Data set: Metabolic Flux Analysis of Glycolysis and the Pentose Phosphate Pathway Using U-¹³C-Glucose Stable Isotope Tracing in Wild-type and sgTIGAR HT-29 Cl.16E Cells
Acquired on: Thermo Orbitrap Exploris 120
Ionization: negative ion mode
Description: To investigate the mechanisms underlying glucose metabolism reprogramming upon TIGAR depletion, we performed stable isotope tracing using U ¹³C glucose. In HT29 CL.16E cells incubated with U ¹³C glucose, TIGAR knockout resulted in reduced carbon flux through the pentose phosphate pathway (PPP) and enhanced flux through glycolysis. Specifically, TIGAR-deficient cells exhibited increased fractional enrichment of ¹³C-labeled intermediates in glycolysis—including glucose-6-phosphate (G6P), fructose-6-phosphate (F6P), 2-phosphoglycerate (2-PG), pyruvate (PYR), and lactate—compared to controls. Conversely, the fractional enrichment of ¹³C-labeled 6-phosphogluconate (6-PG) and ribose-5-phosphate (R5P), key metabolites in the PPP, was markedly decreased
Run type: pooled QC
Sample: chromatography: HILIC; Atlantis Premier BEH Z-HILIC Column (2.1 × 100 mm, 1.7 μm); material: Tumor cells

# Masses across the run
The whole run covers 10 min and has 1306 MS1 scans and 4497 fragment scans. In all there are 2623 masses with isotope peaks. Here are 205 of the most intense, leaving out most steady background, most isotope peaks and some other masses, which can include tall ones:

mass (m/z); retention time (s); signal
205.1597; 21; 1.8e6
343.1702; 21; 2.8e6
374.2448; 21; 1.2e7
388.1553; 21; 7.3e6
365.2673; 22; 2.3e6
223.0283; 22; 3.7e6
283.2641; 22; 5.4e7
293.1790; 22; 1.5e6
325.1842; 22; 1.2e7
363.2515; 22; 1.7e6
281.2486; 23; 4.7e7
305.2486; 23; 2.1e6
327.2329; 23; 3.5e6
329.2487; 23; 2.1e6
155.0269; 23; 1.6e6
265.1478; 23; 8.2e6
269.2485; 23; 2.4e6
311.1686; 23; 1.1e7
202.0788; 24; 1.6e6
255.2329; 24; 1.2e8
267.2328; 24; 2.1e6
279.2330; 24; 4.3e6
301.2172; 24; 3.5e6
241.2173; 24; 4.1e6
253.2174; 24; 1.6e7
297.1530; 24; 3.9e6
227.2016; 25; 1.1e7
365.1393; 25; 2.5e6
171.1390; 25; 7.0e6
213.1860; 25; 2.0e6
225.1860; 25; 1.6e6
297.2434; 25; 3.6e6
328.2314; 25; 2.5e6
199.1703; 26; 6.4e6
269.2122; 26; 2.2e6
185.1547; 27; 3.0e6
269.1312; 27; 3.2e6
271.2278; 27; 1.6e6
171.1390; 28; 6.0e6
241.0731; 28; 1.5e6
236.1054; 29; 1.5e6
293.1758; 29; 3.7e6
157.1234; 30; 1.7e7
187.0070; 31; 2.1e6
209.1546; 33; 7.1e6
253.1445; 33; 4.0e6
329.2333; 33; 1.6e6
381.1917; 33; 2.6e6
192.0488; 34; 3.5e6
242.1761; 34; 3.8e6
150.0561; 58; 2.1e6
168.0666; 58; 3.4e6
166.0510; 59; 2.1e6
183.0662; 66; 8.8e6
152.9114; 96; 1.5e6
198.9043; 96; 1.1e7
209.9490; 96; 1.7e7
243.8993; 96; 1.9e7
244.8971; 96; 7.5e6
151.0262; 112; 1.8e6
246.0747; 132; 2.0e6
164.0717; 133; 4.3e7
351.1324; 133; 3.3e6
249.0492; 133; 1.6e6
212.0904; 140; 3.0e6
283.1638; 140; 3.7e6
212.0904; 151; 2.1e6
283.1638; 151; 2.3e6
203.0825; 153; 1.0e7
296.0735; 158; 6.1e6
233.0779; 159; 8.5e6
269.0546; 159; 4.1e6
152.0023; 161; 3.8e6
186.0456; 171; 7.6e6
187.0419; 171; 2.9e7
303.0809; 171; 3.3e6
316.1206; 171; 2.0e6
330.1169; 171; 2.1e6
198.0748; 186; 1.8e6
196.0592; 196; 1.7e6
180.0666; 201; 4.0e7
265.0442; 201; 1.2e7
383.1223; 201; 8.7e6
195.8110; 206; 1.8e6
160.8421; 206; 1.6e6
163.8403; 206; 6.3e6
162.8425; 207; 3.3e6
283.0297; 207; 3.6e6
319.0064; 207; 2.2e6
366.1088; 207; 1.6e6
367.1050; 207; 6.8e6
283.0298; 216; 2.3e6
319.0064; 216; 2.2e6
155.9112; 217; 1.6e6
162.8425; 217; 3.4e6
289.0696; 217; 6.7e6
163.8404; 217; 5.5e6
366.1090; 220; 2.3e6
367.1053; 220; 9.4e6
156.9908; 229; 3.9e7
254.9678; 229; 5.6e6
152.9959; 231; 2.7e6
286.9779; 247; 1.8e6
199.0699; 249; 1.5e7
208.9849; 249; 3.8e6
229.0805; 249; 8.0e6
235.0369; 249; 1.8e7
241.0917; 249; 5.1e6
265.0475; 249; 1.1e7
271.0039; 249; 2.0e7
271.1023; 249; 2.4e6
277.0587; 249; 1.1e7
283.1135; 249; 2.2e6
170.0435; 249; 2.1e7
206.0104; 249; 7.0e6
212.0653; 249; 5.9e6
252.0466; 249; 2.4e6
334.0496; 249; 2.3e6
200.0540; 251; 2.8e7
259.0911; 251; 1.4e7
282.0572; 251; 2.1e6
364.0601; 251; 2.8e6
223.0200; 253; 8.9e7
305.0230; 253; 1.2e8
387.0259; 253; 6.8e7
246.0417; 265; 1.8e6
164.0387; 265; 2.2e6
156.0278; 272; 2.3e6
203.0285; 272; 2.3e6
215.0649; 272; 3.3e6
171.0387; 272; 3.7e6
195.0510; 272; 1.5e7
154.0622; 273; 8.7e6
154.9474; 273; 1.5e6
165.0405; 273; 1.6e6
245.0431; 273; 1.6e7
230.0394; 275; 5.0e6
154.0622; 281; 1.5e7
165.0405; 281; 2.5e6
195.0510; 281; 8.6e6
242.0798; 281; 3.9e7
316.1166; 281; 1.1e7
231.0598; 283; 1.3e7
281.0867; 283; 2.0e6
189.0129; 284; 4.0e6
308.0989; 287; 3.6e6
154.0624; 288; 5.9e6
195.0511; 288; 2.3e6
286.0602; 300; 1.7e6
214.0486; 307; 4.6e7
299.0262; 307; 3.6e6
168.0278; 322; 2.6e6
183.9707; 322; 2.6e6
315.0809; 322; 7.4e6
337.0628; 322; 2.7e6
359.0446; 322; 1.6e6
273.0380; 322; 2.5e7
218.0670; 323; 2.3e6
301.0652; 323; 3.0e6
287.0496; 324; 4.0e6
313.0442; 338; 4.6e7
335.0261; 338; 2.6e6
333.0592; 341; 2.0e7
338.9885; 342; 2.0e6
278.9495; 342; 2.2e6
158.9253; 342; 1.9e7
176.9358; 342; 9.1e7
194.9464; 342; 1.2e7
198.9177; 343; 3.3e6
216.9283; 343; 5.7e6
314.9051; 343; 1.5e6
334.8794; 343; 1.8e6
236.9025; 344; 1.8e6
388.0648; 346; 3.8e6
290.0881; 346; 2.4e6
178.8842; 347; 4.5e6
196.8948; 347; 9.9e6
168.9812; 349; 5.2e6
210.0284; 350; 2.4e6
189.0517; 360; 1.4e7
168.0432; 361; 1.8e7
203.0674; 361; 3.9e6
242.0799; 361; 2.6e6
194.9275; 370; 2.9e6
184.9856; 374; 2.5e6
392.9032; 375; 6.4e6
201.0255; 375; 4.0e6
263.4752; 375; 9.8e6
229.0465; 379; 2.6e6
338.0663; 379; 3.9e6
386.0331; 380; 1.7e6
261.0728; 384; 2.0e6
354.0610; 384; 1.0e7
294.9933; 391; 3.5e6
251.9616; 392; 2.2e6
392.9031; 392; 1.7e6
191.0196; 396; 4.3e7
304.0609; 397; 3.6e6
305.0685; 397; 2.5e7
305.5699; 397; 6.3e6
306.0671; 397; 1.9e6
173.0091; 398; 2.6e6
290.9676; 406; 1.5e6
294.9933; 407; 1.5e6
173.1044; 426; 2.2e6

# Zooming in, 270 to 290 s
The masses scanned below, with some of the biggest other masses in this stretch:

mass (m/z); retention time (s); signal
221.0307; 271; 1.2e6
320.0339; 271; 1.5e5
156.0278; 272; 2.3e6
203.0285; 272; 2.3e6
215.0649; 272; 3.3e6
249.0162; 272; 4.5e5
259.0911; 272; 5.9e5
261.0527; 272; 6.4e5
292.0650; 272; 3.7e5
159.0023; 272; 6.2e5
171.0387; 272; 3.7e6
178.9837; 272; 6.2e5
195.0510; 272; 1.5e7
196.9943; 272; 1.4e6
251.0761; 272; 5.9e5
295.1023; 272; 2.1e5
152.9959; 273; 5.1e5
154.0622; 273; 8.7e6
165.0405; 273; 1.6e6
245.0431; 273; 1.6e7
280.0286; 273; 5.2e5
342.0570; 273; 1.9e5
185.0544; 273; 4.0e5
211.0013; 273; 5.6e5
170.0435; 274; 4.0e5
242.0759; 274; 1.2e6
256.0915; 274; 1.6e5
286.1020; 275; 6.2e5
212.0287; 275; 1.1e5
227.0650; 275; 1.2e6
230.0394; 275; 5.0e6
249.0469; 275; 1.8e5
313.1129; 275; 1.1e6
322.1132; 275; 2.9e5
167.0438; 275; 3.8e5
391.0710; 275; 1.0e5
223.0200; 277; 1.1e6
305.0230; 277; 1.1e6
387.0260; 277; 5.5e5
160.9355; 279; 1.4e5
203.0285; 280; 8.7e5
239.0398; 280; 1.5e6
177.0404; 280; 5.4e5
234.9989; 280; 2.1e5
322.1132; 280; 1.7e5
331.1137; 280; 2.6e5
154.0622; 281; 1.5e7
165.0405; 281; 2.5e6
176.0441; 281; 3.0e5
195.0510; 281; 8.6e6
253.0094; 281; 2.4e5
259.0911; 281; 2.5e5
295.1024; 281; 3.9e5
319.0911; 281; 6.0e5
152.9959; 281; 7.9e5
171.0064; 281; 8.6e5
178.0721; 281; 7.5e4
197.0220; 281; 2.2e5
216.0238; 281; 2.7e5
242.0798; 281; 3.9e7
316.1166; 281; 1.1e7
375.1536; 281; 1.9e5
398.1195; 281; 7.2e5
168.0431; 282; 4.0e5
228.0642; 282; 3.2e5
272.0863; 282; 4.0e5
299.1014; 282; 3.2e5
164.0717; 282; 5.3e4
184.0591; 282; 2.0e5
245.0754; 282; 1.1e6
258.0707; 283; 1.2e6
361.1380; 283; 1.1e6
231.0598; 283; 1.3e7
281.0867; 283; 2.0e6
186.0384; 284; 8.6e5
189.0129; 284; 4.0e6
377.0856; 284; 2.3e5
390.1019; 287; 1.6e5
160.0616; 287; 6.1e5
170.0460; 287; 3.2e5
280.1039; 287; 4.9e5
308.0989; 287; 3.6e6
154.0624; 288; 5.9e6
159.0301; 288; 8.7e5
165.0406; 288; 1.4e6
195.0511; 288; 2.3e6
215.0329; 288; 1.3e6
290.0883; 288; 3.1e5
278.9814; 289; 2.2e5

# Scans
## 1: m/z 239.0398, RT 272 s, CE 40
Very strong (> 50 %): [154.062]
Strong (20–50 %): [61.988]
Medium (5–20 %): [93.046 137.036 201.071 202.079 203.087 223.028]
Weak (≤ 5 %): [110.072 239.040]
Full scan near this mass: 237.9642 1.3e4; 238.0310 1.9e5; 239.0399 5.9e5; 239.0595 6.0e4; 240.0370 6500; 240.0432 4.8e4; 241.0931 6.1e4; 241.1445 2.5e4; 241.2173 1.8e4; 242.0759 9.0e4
Unassigned.

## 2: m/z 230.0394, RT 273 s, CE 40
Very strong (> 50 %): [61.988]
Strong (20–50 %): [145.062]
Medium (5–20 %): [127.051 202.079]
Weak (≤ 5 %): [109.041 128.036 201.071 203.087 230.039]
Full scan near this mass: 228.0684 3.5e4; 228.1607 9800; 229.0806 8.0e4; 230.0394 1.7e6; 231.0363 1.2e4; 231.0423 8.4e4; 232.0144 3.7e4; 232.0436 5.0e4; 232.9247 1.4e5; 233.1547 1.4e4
No confident match or formula.

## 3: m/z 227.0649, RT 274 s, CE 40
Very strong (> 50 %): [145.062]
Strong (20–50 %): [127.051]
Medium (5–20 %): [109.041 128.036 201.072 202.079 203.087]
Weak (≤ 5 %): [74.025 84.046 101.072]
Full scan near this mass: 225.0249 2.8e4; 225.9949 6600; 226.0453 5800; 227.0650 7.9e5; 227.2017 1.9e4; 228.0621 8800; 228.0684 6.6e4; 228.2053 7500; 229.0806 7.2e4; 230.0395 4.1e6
Low-mass fragments fit 145.062 C5H9N2O3-, 128.036 C5H6NO3-, 127.051 C5H7N2O2-.

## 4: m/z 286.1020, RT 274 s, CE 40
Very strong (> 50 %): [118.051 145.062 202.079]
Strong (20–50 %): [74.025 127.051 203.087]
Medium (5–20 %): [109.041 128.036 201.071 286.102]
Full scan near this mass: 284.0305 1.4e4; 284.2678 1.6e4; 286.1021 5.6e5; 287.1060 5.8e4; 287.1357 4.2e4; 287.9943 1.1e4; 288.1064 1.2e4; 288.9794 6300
Low-mass fragments fit 145.062 C5H9N2O3-, 128.036 C5H6NO3-, 127.051 C5H7N2O2-, 118.051 C4H8NO3-, 109.041 C5H5N2O-, 74.025 C2H4NO2-. Possible markers: 74.025 (glycinate).

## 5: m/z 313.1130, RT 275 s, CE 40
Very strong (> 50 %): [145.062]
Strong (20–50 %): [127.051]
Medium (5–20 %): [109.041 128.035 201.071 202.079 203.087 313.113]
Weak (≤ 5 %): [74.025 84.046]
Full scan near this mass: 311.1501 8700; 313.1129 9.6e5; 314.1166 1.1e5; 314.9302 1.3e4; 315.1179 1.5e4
Low-mass fragments fit 145.062 C5H9N2O3-, 128.035 C5H6NO3-, 127.051 C5H7N2O2-, 109.041 C5H5N2O-.

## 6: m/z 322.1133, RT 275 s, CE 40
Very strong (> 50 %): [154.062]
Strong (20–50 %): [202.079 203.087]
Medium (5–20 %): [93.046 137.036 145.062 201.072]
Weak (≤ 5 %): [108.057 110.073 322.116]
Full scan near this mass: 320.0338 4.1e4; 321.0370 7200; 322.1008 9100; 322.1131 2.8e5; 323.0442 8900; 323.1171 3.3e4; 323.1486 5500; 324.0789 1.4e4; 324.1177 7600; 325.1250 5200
Low-mass fragments fit 154.062 C6H8N3O2-, 145.062 C5H9N2O3-, 93.046 C5H5N2-.

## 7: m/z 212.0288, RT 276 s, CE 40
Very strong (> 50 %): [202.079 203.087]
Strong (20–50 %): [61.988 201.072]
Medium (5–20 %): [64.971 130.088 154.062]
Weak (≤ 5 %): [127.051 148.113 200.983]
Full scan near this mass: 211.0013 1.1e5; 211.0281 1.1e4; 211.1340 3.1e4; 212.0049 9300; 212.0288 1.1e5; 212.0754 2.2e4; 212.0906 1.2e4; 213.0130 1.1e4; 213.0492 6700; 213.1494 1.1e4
Not annotated.

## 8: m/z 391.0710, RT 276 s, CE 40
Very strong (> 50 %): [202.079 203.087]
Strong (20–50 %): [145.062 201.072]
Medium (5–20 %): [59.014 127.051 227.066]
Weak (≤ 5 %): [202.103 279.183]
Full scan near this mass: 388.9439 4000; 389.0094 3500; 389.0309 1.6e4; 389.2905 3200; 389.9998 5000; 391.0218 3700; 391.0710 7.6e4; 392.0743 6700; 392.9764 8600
Low-mass fragments fit 145.062 C5H9N2O3-, 127.051 C5H7N2O2-, 59.014 C2H3O2-.

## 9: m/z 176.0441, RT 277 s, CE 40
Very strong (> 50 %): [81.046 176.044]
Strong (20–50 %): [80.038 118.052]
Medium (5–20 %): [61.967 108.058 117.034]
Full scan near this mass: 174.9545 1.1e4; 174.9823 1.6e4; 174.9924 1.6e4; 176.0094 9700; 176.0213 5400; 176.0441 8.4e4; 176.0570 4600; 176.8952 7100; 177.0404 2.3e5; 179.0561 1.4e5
[M+Na-2H]- of C6H9N3O2, probably histidine, NC(Cc1c[nH]cn1)C(=O)O. This ion alone may not settle the call. Confidence 0.84.
Annotated peaks: 80.038: C4H4N2-• | 81.046: C4H5N2- from *Cc1c[nH]cn1 | 108.058: C5H6N3- from *C(N)Cc1c[nH]cn1 | 176.044: C6H7N3NaO2- (precursor)

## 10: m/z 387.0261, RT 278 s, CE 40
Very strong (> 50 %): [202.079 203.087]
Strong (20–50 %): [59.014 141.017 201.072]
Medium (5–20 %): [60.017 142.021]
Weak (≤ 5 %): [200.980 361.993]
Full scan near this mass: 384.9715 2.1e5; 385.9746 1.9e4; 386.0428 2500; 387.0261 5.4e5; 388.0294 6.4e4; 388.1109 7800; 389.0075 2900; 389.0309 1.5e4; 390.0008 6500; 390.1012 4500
Likely salt cluster ion: C10H15O10Na4-. A better scan would help confirm this. Confidence 0.84.

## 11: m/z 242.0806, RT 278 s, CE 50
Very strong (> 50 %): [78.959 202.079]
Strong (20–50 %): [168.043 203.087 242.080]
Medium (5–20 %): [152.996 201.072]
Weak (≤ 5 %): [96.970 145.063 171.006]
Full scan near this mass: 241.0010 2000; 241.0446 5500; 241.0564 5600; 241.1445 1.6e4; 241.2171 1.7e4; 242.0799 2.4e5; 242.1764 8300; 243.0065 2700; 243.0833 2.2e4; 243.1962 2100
Ion formula probably C7H17NO6P-. Confidence 0.78.
Annotated peaks: 78.959: O3P- | 152.996: C3H6O5P- loss of C4H11NO | 168.043: C4H11NO4P- loss of C3H6O2 | 242.080: C7H17NO6P- (precursor)

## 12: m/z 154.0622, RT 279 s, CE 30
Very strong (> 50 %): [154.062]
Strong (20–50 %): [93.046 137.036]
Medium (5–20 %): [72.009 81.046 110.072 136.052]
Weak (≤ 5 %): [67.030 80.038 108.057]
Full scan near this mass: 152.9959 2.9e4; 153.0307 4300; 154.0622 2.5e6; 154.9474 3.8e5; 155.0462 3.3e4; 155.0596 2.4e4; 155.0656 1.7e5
Comes out with scan 9, and the two masses fit one molecule, C6H9N3O2, as [M+Na-2H]- there and [M-H]- here. [M-H]-, C6H9N3O2, c1(CC(N)C(=O)O)c[nH]cn1, histidine [level 2].
Annotated peaks: 67.030: C3H3N2- loss of C3H5NO2 | 72.009: C2H2NO2- loss of C4H6N2 | 80.038: C4H4N2-• | 81.046: C4H5N2- from *Cc1c[nH]cn1 | 93.046: C5H5N2- loss of CH3NO2 | 108.057: C5H6N3- loss of CH2O2 | 110.072: C5H8N3- loss of CO2 | 136.052: C6H6N3O- loss of H2O | 137.036: C6H5N2O2- loss of NH3 | 154.062: C6H8N3O2- (precursor)

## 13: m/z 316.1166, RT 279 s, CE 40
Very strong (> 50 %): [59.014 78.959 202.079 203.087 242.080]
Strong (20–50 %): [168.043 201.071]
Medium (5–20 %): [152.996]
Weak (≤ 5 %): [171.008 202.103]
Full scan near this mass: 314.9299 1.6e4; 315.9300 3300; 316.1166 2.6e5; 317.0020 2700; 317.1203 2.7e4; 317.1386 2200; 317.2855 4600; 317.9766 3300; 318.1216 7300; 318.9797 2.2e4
Glycero-3-phosphocholine, C[N+](C)(C)CCOP(=O)([O-])OCC(O)CO; C8H20NO6P, [M+CH3COO]-. No standard was run. Confidence 0.93.
Annotated peaks: 59.014: C2H3O2- | 78.959: O3P- metaphosphate | 152.996: C3H6O5P- glycerophosphate minus water | 168.043: C4H11NO4P- | 242.080: C7H17NO6P- from *[N+](C)(C)CCOP(=O)([O-])OCC(O)CO
Chance of each structure for C8H20NO6P [M+CH3COO]-: 0.93 Glycero-3-phosphocholine, C[N+](C)(C)CCOP(=O)([O-])OCC(O)CO | 0.07 none of these

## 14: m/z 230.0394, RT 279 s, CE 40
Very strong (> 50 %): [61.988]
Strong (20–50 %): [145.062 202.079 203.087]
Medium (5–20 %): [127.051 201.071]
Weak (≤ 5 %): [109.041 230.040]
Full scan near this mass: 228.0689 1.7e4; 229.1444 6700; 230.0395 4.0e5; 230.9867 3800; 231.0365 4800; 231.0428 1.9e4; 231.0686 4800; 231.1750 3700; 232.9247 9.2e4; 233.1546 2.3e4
No confident match or formula.

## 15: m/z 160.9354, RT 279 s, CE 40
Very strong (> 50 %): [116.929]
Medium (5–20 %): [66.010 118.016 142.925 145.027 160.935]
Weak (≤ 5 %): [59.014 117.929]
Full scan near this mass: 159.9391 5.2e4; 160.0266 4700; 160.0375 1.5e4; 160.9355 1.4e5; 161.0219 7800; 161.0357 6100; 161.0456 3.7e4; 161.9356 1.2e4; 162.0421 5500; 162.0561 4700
Likely inorganic or metal-containing ion. Confidence 0.80.

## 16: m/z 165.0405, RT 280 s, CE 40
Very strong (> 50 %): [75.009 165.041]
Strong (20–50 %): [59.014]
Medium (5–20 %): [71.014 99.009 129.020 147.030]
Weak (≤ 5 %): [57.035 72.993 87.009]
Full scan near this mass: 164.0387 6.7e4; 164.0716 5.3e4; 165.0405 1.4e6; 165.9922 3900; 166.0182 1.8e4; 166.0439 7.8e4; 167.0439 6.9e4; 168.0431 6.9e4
Ion formula C5H9O6-; adduct and structure open. Confidence 1.00. Likely class: Organooxygen compounds.
Annotated peaks: 59.014: C2H3O2- | 71.014: C3H3O2- loss of C2H6O4 | 75.009: C2H3O3- loss of C3H6O3 | 87.009: C3H3O3- loss of C2H6O3 | 99.009: C4H3O3- | 129.020: C5H5O4- loss of 2 H2O | 147.030: C5H7O5- loss of H2O | 165.041: C5H9O6- (precursor)

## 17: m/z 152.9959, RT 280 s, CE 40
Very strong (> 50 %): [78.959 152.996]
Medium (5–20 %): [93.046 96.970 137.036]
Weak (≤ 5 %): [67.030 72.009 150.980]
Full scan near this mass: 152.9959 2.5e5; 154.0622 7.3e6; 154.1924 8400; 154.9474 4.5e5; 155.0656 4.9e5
Elutes with scan 11, which has this ion among its fragments, so it may be a piece broken off in the ion source. Going by this scan only: Ion formula C3H6O5P-; adduct and structure open. Confidence 0.99.
Annotated peaks: 78.959: O3P- loss of C3H6O2 | 96.970: H2O4P- loss of C3H4O | 152.996: C3H6O5P- (precursor)

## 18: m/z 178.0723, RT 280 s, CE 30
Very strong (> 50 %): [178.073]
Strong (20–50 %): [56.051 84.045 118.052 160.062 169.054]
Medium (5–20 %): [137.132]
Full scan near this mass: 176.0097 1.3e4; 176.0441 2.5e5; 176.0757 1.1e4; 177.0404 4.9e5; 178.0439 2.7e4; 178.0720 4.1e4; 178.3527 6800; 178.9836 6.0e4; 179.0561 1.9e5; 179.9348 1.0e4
Ion formula C6H12NO5-; adduct and structure open. Confidence 0.99.
Annotated peaks: 56.051: C3H6N- | 84.045: C4H6NO- loss of C2H6O4 | 118.052: C4H8NO3- loss of C2H4O2 | 160.062: C6H10NO4- loss of H2O | 178.073: C6H12NO5- (precursor)
Chance of each structure for C6H13NO5 [M-H]-: 0.29 Tricine, O=C(O)CNC(CO)(CO)CO | 0.03 2-(2,3-dihydroxypropylamino)-3-hydroxypropanoic acid, O=C(O)C(CO)NCC(O)CO | 0.68 none of these

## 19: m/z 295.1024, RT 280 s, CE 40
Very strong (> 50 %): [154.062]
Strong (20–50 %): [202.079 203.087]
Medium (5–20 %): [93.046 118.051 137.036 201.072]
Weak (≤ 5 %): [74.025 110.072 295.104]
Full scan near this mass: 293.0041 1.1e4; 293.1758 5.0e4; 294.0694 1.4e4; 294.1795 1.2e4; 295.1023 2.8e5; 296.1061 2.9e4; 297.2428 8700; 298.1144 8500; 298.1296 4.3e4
Low-mass fragments fit 154.062 C6H8N3O2-, 118.051 C4H8NO3-, 93.046 C5H5N2-.

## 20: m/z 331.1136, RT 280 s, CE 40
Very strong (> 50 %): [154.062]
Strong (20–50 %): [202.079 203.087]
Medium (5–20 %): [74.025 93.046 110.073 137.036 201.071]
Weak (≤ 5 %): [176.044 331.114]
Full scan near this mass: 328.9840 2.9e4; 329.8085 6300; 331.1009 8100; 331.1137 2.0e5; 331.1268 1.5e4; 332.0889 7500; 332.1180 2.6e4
Low-mass fragments fit 154.062 C6H8N3O2-, 110.073 C5H8N3-, 93.046 C5H5N2-, 74.025 C2H4NO2-.

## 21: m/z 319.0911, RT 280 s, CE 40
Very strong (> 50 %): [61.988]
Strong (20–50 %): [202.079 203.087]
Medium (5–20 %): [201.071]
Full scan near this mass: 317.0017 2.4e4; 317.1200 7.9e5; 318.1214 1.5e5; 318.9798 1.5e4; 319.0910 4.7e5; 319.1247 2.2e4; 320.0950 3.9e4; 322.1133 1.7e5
Elutes with scan 13, and together they fit one molecule, C8H20NO6P, as [M+CH3COO]- there and [M+NO3]- here. Going by this scan only: Tentative formulas, best first: C8H20N2O9P-, score 0.50.

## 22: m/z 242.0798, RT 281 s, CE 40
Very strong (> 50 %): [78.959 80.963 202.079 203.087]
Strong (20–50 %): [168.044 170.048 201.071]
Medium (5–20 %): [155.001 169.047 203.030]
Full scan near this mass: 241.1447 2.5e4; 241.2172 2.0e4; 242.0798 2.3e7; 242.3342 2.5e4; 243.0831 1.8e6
Ion formula probably C7H17NO6P-. Much of the strong signal is not assigned to this ion.

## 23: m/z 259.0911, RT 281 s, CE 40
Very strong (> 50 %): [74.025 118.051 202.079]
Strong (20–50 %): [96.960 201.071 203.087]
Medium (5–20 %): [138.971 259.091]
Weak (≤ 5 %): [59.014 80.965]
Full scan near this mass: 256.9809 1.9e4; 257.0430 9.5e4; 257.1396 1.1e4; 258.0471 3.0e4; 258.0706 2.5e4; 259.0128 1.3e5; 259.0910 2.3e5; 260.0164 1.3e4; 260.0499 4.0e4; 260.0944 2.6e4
Ion formula probably C8H14F3N2O4-. This ion alone may not settle the call.

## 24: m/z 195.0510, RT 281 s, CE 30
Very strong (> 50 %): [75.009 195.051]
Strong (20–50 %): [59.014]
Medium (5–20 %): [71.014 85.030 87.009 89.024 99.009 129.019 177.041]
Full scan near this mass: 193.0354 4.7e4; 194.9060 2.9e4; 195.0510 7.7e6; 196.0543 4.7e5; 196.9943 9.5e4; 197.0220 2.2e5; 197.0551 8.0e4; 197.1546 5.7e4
C6H12O7, [M-H]-: Gluconic acid or an isomer (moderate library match). O=C(O)C(O)C(O)C(O)C(O)CO.
Annotated peaks: 59.014: C2H3O2- | 71.014: C3H3O2- | 75.009: C2H3O3- | 85.030: C4H5O2- | 87.009: C3H3O3- | 89.024: C3H5O3- | 99.009: C4H3O3- | 129.019: C5H5O4- | 177.041: C6H9O6- loss of H2O | 195.051: C6H11O7- (precursor)

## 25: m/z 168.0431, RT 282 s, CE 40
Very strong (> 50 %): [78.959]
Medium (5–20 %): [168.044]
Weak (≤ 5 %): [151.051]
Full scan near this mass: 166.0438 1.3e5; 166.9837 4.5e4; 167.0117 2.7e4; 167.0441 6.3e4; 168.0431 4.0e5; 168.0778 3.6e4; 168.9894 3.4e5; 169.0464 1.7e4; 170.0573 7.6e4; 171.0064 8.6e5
Ion C4H11NO4P-, likely [M-H]- of C4H12NO4P; structure open. Confidence 0.99.
Annotated peaks: 78.959: O3P- loss of C4H11NO | 168.044: C4H11NO4P- (precursor)
Chance of each structure for C4H12NO4P [M-H]-: 0.24 Demanyl phosphate, CN(C)CCOP(=O)(O)O | 0.06 (2-amino-2-methylpropyl) dihydrogen phosphate, CC(C)(N)COP(=O)(O)O | 0.70 none of these

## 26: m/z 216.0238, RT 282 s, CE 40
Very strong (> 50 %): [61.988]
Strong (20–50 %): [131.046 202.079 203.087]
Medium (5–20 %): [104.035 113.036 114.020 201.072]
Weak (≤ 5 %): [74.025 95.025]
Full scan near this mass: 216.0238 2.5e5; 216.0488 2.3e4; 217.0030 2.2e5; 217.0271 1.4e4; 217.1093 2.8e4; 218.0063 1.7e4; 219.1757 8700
Not annotated.

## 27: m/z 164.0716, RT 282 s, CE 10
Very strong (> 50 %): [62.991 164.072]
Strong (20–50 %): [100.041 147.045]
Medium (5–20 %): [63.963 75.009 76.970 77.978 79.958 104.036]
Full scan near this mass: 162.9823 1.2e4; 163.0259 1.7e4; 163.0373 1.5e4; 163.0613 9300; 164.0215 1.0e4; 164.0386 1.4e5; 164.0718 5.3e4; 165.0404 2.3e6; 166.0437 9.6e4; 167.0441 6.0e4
Ion formula C9H10NO2-; adduct and structure open. The spectrum may be mixed.

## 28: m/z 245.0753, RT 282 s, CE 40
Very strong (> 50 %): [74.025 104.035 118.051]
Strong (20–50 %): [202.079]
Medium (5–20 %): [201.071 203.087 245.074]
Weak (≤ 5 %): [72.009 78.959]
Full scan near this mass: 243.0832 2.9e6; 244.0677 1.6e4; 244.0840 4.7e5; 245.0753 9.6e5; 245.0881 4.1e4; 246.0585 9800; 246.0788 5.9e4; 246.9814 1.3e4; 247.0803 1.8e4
Low-mass fragments fit 118.051 C4H8NO3-, 104.035 C3H6NO3-, 74.025 C2H4NO2-. Possible markers: 74.025 (glycinate).

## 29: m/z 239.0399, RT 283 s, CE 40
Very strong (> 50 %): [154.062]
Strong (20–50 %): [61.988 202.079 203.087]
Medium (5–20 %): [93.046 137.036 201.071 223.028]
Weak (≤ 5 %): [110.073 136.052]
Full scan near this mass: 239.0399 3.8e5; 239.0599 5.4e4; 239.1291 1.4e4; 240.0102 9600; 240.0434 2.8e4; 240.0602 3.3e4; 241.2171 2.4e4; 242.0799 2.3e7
Unknown.

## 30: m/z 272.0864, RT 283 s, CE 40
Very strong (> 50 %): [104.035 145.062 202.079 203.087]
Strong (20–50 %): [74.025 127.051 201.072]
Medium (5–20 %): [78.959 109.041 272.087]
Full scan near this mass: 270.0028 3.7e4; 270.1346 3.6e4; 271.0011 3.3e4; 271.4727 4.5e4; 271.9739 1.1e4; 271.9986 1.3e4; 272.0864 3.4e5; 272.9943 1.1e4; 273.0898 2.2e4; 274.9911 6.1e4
Low-mass fragments fit 145.062 C5H9N2O3-, 127.051 C5H7N2O2-, 109.041 C5H5N2O-, 104.035 C3H6NO3-, 74.025 C2H4NO2-. Possible markers: 74.025 (glycinate).

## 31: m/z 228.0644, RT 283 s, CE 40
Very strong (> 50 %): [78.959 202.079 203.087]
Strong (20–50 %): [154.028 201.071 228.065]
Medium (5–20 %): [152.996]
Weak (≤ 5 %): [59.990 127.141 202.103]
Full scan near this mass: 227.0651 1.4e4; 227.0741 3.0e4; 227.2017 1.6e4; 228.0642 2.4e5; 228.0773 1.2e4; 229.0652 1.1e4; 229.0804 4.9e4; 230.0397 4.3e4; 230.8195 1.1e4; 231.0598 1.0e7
Ion formula C6H15NO6P-; adduct and structure open.

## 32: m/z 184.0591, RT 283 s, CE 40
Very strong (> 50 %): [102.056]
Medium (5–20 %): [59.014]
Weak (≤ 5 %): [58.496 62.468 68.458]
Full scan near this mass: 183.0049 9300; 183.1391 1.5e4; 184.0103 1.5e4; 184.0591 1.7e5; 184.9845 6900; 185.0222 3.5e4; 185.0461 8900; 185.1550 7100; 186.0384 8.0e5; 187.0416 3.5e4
Ion C6H11NNaO4-, likely [M-H+HCOONa]- of C5H11NO2; structure open. This ion alone may not settle the call. Confidence 0.77.
Annotated peaks: 59.014: C2H3O2- | 102.056: C4H8NO2- loss of C2H3NaO2

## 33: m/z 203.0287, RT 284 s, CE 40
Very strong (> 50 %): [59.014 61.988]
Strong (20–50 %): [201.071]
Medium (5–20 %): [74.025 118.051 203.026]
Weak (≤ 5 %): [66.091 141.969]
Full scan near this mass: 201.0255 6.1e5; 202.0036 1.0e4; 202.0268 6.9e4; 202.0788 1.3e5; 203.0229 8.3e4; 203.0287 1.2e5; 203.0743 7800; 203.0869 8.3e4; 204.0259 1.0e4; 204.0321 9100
Low-mass fragments fit 74.025 C2H4NO2-. The spectrum may be mixed.

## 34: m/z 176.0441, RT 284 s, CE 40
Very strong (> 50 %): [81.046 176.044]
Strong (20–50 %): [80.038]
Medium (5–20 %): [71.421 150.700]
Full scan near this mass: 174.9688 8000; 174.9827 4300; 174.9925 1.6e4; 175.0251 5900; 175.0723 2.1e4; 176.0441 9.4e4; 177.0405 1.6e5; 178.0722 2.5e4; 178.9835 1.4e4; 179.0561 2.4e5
[M+Na-2H]- of C6H9N3O2, probably histidine, NC(Cc1c[nH]cn1)C(=O)O. This ion alone may not settle the call. Confidence 0.84.
Annotated peaks: 80.038: C4H4N2-• | 81.046: C4H5N2- from *Cc1c[nH]cn1 | 176.044: C6H7N3NaO2- (precursor)

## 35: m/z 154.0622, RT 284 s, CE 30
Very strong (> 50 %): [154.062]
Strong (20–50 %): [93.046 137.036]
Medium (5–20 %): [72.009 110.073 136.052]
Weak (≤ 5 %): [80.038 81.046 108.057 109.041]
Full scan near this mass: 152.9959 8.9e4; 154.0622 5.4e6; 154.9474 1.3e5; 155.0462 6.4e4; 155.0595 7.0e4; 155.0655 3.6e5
Comes out with scan 9, and the two masses fit one molecule, C6H9N3O2, as [M+Na-2H]- there and [M-H]- here. Neutral formula C6H9N3O2 ([M-H]-); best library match histidine, SMILES NC(Cc1c[nH]cn1)C(=O)O.
Annotated peaks: 72.009: C2H2NO2- loss of C4H6N2 | 80.038: C4H4N2-• | 81.046: C4H5N2- from *Cc1c[nH]cn1 | 93.046: C5H5N2- loss of CH3NO2 | 108.057: C5H6N3- loss of CH2O2 | 109.041: C5H5N2O- loss of CH3NO | 110.073: C5H8N3- loss of CO2 | 136.052: C6H6N3O- loss of H2O | 137.036: C6H5N2O2- loss of NH3 | 154.062: C6H8N3O2- (precursor)

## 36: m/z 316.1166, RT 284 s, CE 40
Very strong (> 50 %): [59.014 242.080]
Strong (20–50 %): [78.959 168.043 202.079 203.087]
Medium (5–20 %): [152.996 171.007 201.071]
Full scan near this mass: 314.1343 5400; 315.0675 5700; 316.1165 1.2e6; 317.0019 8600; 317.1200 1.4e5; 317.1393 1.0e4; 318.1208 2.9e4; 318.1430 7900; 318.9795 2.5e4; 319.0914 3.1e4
Ion formula C10H23NO8P-; adduct and structure open. Confidence 1.00.
Annotated peaks: 59.014: C2H3O2- | 78.959: O3P- | 152.996: C3H6O5P- | 168.043: C4H11NO4P- | 171.007: C3H8O6P- | 242.080: C7H17NO6P- loss of C3H6O2

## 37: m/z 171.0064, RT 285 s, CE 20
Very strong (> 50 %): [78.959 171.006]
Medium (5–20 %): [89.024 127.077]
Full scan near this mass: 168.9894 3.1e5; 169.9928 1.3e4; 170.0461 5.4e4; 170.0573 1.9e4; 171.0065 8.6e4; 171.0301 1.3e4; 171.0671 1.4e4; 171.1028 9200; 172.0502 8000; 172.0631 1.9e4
Ion C3H8O6P-, likely [M-H]- of C3H9O6P; structure open. A better scan would help confirm this. Confidence 0.78.
Annotated peaks: 78.959: O3P- loss of C3H8O3 | 89.024: C3H5O3- loss of H3O3P | 171.006: C3H8O6P- (precursor)
Chance of each structure for C3H9O6P [M-H]-: 0.13 Glycerol 3-phosphate, O=P(O)(O)OCC(O)CO | 0.08 1,1-dihydroxypropan-2-yl dihydrogen phosphate, CC(OP(=O)(O)O)C(O)O | 0.06 Glycerol 2-phosphate, O=P(O)(O)OC(CO)CO | 0.03 1,2-dihydroxypropyl dihydrogen phosphate, CC(O)C(O)OP(=O)(O)O | 0.03 2-hydroperoxypropyl dihydrogen phosphate, CC(COP(=O)(O)O)OO | 0.67 none of these

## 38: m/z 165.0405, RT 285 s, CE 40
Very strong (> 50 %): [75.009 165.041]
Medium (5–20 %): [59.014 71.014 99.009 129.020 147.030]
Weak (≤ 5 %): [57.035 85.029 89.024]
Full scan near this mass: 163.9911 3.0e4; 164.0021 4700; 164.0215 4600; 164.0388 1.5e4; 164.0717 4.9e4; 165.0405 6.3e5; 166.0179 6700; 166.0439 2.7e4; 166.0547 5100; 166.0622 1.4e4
[M-H]- of C5H10O6, probably Xylonic acid, O=C(O)C(O)C(O)C(O)CO. Confidence 0.77. Likely class: Organooxygen compounds.
Annotated peaks: 59.014: C2H3O2- acetate or sugar cross-ring ion | 71.014: C3H3O2- loss of C2H6O4 | 75.009: C2H3O3- loss of C3H6O3 | 99.009: C4H3O3- | 129.020: C5H5O4- loss of 2 H2O | 147.030: C5H7O5- loss of H2O | 165.041: C5H9O6- (precursor)
Chance of each structure for C5H10O6 [M-H]-: 0.77 Xylonic acid, O=C(O)C(O)C(O)C(O)CO | 0.23 none of these

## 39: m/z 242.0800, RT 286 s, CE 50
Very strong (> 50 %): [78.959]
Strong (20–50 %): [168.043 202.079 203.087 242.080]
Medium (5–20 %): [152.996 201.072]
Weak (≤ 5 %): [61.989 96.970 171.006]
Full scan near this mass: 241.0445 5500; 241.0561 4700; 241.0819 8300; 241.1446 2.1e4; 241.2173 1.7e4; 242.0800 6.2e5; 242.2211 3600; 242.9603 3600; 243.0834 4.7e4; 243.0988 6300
Ion formula C7H17NO6P-; adduct and structure open. Confidence 1.00.
Annotated peaks: 78.959: O3P- | 152.996: C3H6O5P- loss of C4H11NO | 168.043: C4H11NO4P- loss of C3H6O2 | 242.080: C7H17NO6P- (precursor)

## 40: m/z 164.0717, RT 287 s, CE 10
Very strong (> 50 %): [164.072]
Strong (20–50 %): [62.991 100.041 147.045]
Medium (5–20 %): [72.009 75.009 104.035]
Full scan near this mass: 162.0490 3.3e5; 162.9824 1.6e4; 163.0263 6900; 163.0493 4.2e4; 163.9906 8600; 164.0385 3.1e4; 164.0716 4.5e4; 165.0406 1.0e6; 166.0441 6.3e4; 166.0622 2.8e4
Ion formula C9H10NO2-; adduct and structure open. Confidence 0.96.
Annotated peaks: 72.009: C2H2NO2- loss of C7H8 | 100.041: C4H6NO2- loss of C5H4 | 147.045: C9H7O2- loss of NH3 | 164.072: C9H10NO2- (precursor)

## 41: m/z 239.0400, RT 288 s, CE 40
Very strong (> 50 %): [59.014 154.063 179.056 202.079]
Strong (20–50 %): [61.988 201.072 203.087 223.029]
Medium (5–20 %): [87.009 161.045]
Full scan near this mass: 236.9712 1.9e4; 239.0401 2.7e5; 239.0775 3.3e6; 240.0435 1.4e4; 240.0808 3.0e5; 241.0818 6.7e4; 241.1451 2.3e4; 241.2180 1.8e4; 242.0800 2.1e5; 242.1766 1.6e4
Ion formula probably C7H11O9-. This ion alone may not settle the call. Much of the strong signal is not assigned to this ion. The spectrum may be mixed.

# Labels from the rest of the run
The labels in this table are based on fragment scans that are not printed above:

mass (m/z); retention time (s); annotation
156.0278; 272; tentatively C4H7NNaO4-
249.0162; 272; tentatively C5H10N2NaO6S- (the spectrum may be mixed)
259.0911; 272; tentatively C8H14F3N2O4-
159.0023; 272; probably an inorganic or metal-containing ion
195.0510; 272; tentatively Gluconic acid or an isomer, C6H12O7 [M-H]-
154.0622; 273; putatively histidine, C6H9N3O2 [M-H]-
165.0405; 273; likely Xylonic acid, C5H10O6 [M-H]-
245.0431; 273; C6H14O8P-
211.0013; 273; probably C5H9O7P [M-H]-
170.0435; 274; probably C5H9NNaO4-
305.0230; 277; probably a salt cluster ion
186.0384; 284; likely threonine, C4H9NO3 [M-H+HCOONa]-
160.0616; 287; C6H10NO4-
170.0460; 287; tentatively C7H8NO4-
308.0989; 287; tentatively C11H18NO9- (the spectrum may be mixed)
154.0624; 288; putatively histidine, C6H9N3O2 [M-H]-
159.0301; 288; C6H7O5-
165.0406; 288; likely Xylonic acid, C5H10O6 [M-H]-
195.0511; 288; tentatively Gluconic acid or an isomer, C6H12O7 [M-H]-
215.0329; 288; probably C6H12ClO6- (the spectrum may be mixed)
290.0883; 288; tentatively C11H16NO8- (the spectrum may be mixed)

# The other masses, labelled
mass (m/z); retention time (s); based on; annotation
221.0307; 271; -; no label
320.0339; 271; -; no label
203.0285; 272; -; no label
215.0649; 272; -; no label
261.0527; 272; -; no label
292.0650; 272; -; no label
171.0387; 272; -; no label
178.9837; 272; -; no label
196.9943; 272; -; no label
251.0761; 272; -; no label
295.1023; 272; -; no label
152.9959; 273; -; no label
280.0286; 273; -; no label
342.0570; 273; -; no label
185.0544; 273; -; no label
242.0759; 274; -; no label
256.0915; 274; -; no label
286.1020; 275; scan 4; no label
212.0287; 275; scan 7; no label
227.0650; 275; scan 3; no label
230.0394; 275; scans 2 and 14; no label
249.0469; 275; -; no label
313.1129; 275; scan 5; no label
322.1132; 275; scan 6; no label
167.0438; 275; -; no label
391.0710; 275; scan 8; no label
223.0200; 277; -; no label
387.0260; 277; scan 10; probably a salt cluster ion
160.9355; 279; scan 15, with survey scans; probably an isotope peak of 158.9391
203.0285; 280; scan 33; no label
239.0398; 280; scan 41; tentatively C7H11O9- (the spectrum may be mixed)
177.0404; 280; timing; probably [M-H-H2O]- of the molecule that gives 195.0510 (tentatively Gluconic acid or an isomer)
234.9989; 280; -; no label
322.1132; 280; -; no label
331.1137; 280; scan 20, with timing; probably [2M+Na-2H]- of the molecule that gives 154.0622 (putatively histidine)
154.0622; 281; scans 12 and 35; putatively histidine, C6H9N3O2 [M-H]-
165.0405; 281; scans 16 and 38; likely Xylonic acid, C5H10O6 [M-H]-
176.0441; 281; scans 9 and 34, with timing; probably [M+Na-2H]- of the molecule that gives 154.0622 (putatively histidine)
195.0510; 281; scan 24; tentatively Gluconic acid or an isomer, C6H12O7 [M-H]-
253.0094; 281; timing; probably [M-H+CH3COONa]- of the molecule that gives 171.0064 (C3H9O6P)
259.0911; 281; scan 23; tentatively C8H14F3N2O4-
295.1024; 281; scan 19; no label
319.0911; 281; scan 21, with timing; probably [M+NO3]- of the molecule that gives 316.1166 (Glycero-3-phosphocholine)
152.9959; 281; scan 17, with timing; C3H6O5P-, probably an in-source fragment of the molecule that gives 242.0798 (tentatively C7H17NO6P-)
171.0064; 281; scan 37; probably C3H9O6P [M-H]-
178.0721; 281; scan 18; C6H12NO5-
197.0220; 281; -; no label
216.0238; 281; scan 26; no label
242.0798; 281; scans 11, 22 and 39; tentatively C7H17NO6P-
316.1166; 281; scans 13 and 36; Glycero-3-phosphocholine, C8H20NO6P [M+CH3COO]-
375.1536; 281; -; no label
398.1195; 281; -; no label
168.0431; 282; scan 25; probably C4H12NO4P [M-H]-
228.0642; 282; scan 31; probably C6H15NO6P-
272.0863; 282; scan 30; no label
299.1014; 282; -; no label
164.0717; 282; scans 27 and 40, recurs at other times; probably C9H10NO2- (the spectrum may be mixed) (perhaps background, or a peak's tail)
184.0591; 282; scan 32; probably C5H11NO2 [M-H+HCOONa]-
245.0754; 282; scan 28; no label
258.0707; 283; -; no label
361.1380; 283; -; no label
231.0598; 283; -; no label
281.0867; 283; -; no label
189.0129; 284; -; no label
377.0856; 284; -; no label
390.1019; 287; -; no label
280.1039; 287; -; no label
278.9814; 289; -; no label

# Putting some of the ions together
- At 281 s, 3 masses probably come from one molecule, putatively histidine (C6H9N3O2): 154.0622 [M-H]-, 176.0441 [M+Na-2H]- and 331.1137 [2M+Na-2H]-.
- At 281 s, 2 masses probably come from one molecule, tentatively Gluconic acid or an isomer (C6H12O7): 195.0510 [M-H]- and 177.0404 [M-H-H2O]-.
- At 281 s, 2 masses probably come from one molecule, Glycero-3-phosphocholine (C8H20NO6P): 316.1166 [M+CH3COO]- and 319.0911 [M+NO3]-.
- At 281 s, 2 masses probably come from one molecule, C3H9O6P: 171.0064 [M-H]- and 253.0094 [M-H+CH3COONa]-.